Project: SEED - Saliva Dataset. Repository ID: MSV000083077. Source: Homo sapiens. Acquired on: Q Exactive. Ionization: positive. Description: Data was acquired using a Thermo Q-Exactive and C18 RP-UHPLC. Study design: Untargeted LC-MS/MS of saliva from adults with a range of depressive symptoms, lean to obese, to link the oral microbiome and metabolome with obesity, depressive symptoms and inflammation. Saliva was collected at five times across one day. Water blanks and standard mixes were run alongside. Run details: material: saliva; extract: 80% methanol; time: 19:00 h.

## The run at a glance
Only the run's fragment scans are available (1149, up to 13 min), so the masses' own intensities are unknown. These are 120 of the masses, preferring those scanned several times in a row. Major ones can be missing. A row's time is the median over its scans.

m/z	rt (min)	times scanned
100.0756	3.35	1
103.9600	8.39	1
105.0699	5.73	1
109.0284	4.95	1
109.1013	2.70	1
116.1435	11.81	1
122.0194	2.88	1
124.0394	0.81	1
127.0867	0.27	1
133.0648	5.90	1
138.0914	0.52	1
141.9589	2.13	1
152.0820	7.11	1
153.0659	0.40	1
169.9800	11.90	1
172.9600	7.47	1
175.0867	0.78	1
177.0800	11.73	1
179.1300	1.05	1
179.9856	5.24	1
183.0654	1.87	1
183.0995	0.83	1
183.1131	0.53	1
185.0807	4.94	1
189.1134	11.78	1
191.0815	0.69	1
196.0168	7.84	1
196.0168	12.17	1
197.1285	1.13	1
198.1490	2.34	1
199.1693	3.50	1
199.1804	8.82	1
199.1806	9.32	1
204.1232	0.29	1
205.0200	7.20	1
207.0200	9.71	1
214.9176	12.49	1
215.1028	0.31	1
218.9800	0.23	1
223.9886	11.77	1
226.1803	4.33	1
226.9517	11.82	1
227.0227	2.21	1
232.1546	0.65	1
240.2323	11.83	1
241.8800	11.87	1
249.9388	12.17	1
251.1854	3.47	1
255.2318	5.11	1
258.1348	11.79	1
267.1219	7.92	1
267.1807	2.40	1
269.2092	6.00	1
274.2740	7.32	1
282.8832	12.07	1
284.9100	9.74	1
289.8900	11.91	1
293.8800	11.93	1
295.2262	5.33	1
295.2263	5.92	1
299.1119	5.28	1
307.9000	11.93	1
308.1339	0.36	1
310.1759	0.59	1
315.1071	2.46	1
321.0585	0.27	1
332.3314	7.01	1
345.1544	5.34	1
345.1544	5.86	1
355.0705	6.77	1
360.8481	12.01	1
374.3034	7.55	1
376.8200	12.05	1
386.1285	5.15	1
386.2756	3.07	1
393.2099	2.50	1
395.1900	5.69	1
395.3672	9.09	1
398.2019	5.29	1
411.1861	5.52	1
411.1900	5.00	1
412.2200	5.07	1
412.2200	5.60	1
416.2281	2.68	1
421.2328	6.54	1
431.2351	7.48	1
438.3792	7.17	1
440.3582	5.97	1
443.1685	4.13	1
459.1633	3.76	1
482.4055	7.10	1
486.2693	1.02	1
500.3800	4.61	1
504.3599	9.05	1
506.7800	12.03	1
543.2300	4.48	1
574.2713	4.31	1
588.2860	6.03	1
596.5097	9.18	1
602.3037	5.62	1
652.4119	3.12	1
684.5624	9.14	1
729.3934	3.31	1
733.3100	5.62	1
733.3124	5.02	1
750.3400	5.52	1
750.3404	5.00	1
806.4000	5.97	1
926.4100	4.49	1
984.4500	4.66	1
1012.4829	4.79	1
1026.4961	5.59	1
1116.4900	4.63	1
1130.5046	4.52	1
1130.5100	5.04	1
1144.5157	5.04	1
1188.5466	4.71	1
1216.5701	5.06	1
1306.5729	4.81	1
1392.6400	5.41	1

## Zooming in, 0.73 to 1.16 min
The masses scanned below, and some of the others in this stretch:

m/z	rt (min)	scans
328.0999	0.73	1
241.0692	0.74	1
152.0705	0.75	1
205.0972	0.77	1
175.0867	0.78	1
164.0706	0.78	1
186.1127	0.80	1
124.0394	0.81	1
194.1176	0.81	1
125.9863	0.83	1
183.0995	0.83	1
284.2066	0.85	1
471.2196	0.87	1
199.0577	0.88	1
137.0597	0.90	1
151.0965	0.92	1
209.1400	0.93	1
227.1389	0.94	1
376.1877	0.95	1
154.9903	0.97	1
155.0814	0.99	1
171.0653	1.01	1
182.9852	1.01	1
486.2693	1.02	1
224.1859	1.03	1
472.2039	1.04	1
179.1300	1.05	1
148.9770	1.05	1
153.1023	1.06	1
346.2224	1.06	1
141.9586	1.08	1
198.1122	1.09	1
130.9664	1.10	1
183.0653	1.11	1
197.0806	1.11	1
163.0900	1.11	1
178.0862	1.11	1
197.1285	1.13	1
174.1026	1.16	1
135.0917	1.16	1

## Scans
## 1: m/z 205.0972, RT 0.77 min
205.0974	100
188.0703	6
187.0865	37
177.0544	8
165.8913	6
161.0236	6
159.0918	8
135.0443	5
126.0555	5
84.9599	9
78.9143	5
Ion C11H13N2O2+, likely [M+H]+ of C11H12N2O2; structure open.
Fragment ions:
  205.0974 = precursor
  188.0703 = C11H10NO2+ (NH3 lost)
  187.0865 = C11H11N2O+ (H2O lost)
  159.0918 = C10H11N2+ (CH2O2 lost)
  135.0443 = C8H7O2+ (C3H6N2 lost)
  126.0555 = C6H8NO2+ (C5H5N lost)

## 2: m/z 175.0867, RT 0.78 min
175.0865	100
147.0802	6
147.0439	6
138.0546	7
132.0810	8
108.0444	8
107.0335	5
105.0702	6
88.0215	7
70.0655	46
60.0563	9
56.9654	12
Ion C10H11N2O+, likely [M+H]+ of C10H10N2O; structure open.
Fragment ions:
  175.0865 = precursor
  132.0810 = C9H10N+ (HNCO lost)
  108.0444 = C6H6NO+ (C4H5N lost)
  105.0702 = C8H9+ (C2H2N2O lost)
  70.0655 = C4H8N+ (C6H3NO lost)
Chance of each structure:
  Azetidomonamide B, CC=CC(=O)NC1=CC(=O)C2CCN12 as [M+H-H2O]+: 0.12
  CC(C)C1=c2ocnc2=CN=C=C1 as [M+H]+: 0.04
  none of these: 0.84

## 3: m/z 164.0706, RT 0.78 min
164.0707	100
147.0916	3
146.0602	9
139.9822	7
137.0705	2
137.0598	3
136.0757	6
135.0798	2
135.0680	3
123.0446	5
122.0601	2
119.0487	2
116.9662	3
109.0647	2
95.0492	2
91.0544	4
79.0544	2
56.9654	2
The ion is C9H10NO2+.
Fragment ions:
  164.0707 = precursor
  146.0602 = C9H8NO+ (H2O lost)
  137.0598 = C8H9O2+ (HCN lost)
  136.0757 = C8H10NO+ (CO lost)
  135.0680 = C8H9NO+•
  123.0446 = C7H7O2+ (C2H3N lost)
  122.0601 = C7H8NO+ (C2H2O lost)
  119.0487 = C8H7O+ (CH3NO lost)
  109.0647 = C7H9O+ (C2HNO lost)
  95.0492 = C6H7O+ (C3H3NO lost)
  91.0544 = C7H7+ (C2H3NO2 lost)
  79.0544 = C6H7+ (C3H3NO2 lost)

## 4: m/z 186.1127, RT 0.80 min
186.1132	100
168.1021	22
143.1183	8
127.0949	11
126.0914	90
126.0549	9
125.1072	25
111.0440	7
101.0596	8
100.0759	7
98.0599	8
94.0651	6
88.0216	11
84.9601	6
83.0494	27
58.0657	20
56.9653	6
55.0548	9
The ion is C9H16NO3+.
Fragment ions:
  186.1132 = precursor
  168.1021 = C9H14NO2+ (H2O lost)
  126.0914 = C7H12NO+ (C2H4O2 lost)
  126.0549 = C6H8NO2+ (C3H8O lost)
  111.0440 = C6H7O2+ (C3H9NO lost)
  101.0596 = C5H9O2+ (C4H7NO lost)
  100.0759 = C5H10NO+ (C4H6O2 lost)
  98.0599 = C5H8NO+ (C4H8O2 lost)
  94.0651 = C6H8N+ (C3H8O3 lost)
  83.0494 = C5H7O+ (C4H9NO2 lost)
  58.0657 = C3H8N+ (C6H8O3 lost)
  55.0548 = C4H7+ (C5H9NO3 lost)

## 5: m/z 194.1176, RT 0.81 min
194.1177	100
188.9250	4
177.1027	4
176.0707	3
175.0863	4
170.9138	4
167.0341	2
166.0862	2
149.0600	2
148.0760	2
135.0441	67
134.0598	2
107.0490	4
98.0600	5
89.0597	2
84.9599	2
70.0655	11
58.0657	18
[M]+ of C11H16NO2; best candidate, uncertain: (4-carboxyphenyl)methyl-trimethylazanium, C[N+](C)(C)Cc1ccc(C(=O)O)cc1.
Fragment ions:
  194.1177 = precursor
  135.0441 = C8H7O2+ (C3H9N lost)
  107.0490 = C7H7O+ (C4H9NO lost)
  98.0600 = C5H8NO+ (C6H8O lost)
  70.0655 = C4H8N+ (C7H8O2 lost)
  58.0657 = C3H8N+ (C8H8O2 lost)
Chance of each structure for C11H16NO2 [M]+:
  (4-carboxyphenyl)methyl-trimethylazanium, C[N+](C)(C)Cc1ccc(C(=O)O)cc1: 0.54
  (3-carboxyphenyl)methyl-trimethylazanium, C[N+](C)(C)Cc1cccc(C(=O)O)c1: 0.06
  none of these: 0.40

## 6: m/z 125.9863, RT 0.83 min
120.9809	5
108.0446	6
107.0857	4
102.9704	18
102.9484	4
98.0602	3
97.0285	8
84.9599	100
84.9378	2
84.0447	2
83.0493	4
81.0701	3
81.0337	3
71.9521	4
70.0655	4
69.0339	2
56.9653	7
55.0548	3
Reads as calcium adduct ion (CaC3H4NO2+).

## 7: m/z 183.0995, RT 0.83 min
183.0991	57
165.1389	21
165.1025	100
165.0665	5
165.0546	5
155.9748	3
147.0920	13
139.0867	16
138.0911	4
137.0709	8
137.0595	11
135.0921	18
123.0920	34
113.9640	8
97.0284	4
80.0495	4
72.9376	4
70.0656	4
Reads as inorganic or metal-containing ion. This scan alone may not settle the call.

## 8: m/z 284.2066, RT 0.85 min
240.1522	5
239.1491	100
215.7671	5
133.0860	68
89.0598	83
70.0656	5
[M+NH4]+ of C12H26O6; best candidate, uncertain: 3,6,9,12,15-Pentaoxaheptadecan-1-ol, CCOCCOCCOCCOCCOCCO.
Fragment ions:
  239.1491 = C10H23O6+ (C2H7N lost)
  133.0860 = C6H13O3+
  89.0598 = C4H9O2+
Chance of each structure for C12H26O6 [M+NH4]+:
  3,6,9,12,15-Pentaoxaheptadecan-1-ol, CCOCCOCCOCCOCCOCCO: 0.54
  none of these: 0.46

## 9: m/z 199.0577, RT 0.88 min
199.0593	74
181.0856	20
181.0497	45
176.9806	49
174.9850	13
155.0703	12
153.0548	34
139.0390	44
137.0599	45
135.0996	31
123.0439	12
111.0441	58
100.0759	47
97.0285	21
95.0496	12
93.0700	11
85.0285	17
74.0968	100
Small ions: 85.0285 C4H5O2+.

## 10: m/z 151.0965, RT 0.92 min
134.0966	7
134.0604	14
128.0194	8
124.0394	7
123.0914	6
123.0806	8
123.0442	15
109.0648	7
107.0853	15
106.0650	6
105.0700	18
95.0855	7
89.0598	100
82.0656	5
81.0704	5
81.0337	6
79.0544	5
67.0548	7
Small ions: 123.0914 C7H11N2+, 106.0650 C7H8N+, 89.0598 C4H9O2+, 82.0656 C5H8N+. Often a marker: 89.0598 (polyethylene glycol unit); isomers are possible. Ranked ion formulas (unconfirmed): C6H15O4+, score 0.20.

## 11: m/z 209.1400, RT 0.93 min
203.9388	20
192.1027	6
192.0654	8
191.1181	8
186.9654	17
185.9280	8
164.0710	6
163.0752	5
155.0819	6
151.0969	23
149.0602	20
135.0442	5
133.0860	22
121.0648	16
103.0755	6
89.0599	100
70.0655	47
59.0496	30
Small ions: 103.0755 C5H11O2+, 89.0599 C4H9O2+, 70.0655 C4H8N+, 59.0496 C3H7O+. Often a marker: 89.0599 (polyethylene glycol unit), 70.0655 (proline immonium); isomers are possible.

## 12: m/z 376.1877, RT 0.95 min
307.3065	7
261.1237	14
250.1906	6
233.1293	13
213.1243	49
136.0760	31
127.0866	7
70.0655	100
[M+H]+ of C19H25N3O5; probably Tyr-Pro-Pro, NC(Cc1ccc(O)cc1)C(=O)N1CCCC1C(=O)N1CCCC1C(=O)O or a near isomer. Class: Polypeptides.
Fragment ions:
  261.1237 = C14H17N2O3+ (C5H9NO2 lost)
  233.1293 = C13H17N2O2+ (C6H9NO3 lost)
  213.1243 = C10H17N2O3+ (C9H9NO2 lost)
  136.0760 = C8H10NO+
  127.0866 = C6H11N2O+
  70.0655 = C4H8N+

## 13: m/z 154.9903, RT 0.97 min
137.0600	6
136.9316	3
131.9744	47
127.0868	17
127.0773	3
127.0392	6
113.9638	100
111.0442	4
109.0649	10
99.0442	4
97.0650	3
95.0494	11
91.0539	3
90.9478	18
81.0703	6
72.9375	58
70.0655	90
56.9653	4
Reads as iron adduct ion (FeC4H7N2O+).

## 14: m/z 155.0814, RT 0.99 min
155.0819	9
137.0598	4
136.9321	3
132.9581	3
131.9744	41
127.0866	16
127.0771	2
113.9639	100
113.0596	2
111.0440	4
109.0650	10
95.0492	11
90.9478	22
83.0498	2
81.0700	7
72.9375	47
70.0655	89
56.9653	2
The ion is C7H11N2O2+. Much of the strong signal is not assigned to this ion.

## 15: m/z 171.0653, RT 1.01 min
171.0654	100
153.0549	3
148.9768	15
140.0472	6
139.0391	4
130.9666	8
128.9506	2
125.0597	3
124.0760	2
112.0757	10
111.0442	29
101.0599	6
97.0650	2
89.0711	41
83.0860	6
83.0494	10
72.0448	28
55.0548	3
Ion C8H11O4+, likely [M+H]+ of C8H10O4; structure open.

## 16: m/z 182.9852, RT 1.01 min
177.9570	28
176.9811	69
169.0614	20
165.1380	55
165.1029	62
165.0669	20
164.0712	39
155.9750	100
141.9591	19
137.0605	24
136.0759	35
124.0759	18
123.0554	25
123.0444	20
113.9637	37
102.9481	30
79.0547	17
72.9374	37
Reads as inorganic or metal-containing ion. This scan alone may not settle the call.

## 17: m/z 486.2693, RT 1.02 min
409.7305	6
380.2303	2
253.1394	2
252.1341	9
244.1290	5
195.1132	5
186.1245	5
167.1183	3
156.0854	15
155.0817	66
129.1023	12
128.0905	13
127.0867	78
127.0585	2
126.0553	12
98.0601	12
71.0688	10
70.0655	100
Small ions: 155.0817 C7H11N2O2+, 127.0867 C6H11N2O+, 126.0553 C6H8NO2+, 70.0655 C4H8N+. Often a marker: 70.0655 (proline immonium); isomers are possible.

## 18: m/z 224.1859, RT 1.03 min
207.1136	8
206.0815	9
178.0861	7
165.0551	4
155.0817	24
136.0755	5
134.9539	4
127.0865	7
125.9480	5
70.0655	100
Ion formula probably C10H26NO4+. This scan alone may not settle the call.
Fragment ions:
  70.0655 = C4H8N+
Chance of each structure for C10H22O4 [M+NH4]+:
  Triethylene glycol monobutyl ether, CCCCOCCOCCOCCO: 0.10
  none of these: 0.90

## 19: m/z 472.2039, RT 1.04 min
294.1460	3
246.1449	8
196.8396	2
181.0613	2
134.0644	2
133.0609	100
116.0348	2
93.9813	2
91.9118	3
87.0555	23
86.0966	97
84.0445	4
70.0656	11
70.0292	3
Ion formula probably C19H30N5O9+.
Fragment ions:
  246.1449 = C10H20N3O4+
  133.0609 = C4H9N2O3+
  87.0555 = C3H7N2O+
  86.0966 = C5H12N+
  70.0656 = C4H8N+
Chance of each structure for C19H29N5O9 [M+H]+:
  CC(C)CC(NC(=O)C(CC(=O)O)NC(=O)C1CCC(=O)N1)C(=O)NC(CC(N)=O)C(=O)O (in silico): 0.15
  none of these: 0.85

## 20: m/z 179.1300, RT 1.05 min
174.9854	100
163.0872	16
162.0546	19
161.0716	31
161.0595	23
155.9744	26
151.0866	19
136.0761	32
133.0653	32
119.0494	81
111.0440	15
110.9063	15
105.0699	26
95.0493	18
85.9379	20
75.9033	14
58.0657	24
Small ions: 136.0761 C8H10NO+, 105.0699 C8H9+, 58.0657 C3H8N+. Often a marker: 136.0761 (tyrosine immonium); isomers are possible.

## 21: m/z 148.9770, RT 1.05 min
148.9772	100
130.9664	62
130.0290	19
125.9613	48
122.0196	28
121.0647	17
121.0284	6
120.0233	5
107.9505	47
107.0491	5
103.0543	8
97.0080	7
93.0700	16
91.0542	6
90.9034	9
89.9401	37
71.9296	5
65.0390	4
Reads as iron adduct ion (FeC2H7NO3+).

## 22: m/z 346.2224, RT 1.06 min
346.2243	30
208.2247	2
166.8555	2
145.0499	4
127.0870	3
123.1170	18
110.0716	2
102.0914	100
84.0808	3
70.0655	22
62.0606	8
Ion formula probably C17H32NO6+. This scan alone may not settle the call.
Fragment ions:
  346.2243 = precursor
  123.1170 = C9H15+
  102.0914 = C5H12NO+
  70.0655 = C4H8N+
  62.0606 = C2H8NO+

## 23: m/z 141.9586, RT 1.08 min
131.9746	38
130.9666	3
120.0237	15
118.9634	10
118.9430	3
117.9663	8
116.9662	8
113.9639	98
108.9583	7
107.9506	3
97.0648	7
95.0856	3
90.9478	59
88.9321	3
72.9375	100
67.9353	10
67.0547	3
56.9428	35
Reads as inorganic or metal-containing ion.

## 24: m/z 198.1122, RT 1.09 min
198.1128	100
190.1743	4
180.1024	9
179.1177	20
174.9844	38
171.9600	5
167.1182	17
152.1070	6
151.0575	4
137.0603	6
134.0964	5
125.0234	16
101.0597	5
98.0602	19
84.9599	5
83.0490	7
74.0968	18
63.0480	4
The ion is C10H16NO3+.

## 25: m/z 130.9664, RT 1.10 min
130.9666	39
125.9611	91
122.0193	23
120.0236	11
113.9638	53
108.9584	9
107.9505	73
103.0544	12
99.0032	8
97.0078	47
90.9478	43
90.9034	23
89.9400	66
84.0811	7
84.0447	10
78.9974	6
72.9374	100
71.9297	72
Reads as iron adduct ion (FeC2H5NO2+).

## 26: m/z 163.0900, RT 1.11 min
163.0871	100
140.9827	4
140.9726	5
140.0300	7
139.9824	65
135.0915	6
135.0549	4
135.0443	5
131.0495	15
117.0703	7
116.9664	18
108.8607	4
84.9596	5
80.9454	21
Unassigned.

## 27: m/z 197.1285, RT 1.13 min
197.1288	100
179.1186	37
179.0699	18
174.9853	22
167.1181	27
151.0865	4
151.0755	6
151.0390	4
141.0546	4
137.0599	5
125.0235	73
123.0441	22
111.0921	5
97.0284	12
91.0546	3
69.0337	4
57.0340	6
Ion C10H17N2O2+, likely [M+H]+ of C10H16N2O2; structure open.

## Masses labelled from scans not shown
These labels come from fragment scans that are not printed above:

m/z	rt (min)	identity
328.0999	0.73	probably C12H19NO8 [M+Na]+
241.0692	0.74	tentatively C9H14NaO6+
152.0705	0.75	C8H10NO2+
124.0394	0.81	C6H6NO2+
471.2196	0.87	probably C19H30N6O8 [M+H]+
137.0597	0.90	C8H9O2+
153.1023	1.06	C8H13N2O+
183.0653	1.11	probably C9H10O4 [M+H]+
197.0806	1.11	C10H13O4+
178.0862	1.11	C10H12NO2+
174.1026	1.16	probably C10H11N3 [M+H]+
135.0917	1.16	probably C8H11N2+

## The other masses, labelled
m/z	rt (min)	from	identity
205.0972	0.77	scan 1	probably C11H12N2O2 [M+H]+
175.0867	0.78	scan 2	probably C10H10N2O [M+H]+
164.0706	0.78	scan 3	C9H10NO2+
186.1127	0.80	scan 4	C9H16NO3+
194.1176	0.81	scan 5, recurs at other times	tentatively (4-carboxyphenyl)methyl-trimethylazanium, C11H16NO2 [M]+, usually a lab contaminant (perhaps background, or a peak's tail)
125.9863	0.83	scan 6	probably a calcium adduct ion
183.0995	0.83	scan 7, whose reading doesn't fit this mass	unknown
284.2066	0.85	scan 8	tentatively 3,6,9,12,15-Pentaoxaheptadecan-1-ol, C12H26O6 [M+NH4]+, usually a lab contaminant
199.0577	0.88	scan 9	unknown
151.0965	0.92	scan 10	unknown
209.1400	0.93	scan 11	unknown
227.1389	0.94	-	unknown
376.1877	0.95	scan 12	likely Tyr-Pro-Pro or an isomer, C19H25N3O5 [M+H]+
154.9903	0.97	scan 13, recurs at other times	probably an iron adduct ion (perhaps background, or a peak's tail)
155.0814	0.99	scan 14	probably C7H11N2O2+ (the spectrum may be mixed)
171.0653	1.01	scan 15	probably C8H10O4 [M+H]+
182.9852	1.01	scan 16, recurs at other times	probably an inorganic or metal-containing ion (perhaps background, or a peak's tail)
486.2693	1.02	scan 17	unknown
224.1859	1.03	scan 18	tentatively C10H26NO4+
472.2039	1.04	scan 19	tentatively C19H30N5O9+
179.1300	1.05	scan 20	unknown
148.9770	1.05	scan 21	probably an iron adduct ion
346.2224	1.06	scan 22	tentatively C17H32NO6+
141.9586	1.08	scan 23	probably an inorganic or metal-containing ion
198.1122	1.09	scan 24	probably C10H16NO3+
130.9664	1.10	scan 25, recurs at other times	probably an iron adduct ion (perhaps background, or a peak's tail)
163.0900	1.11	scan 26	unknown
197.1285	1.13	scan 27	probably C10H16N2O2 [M+H]+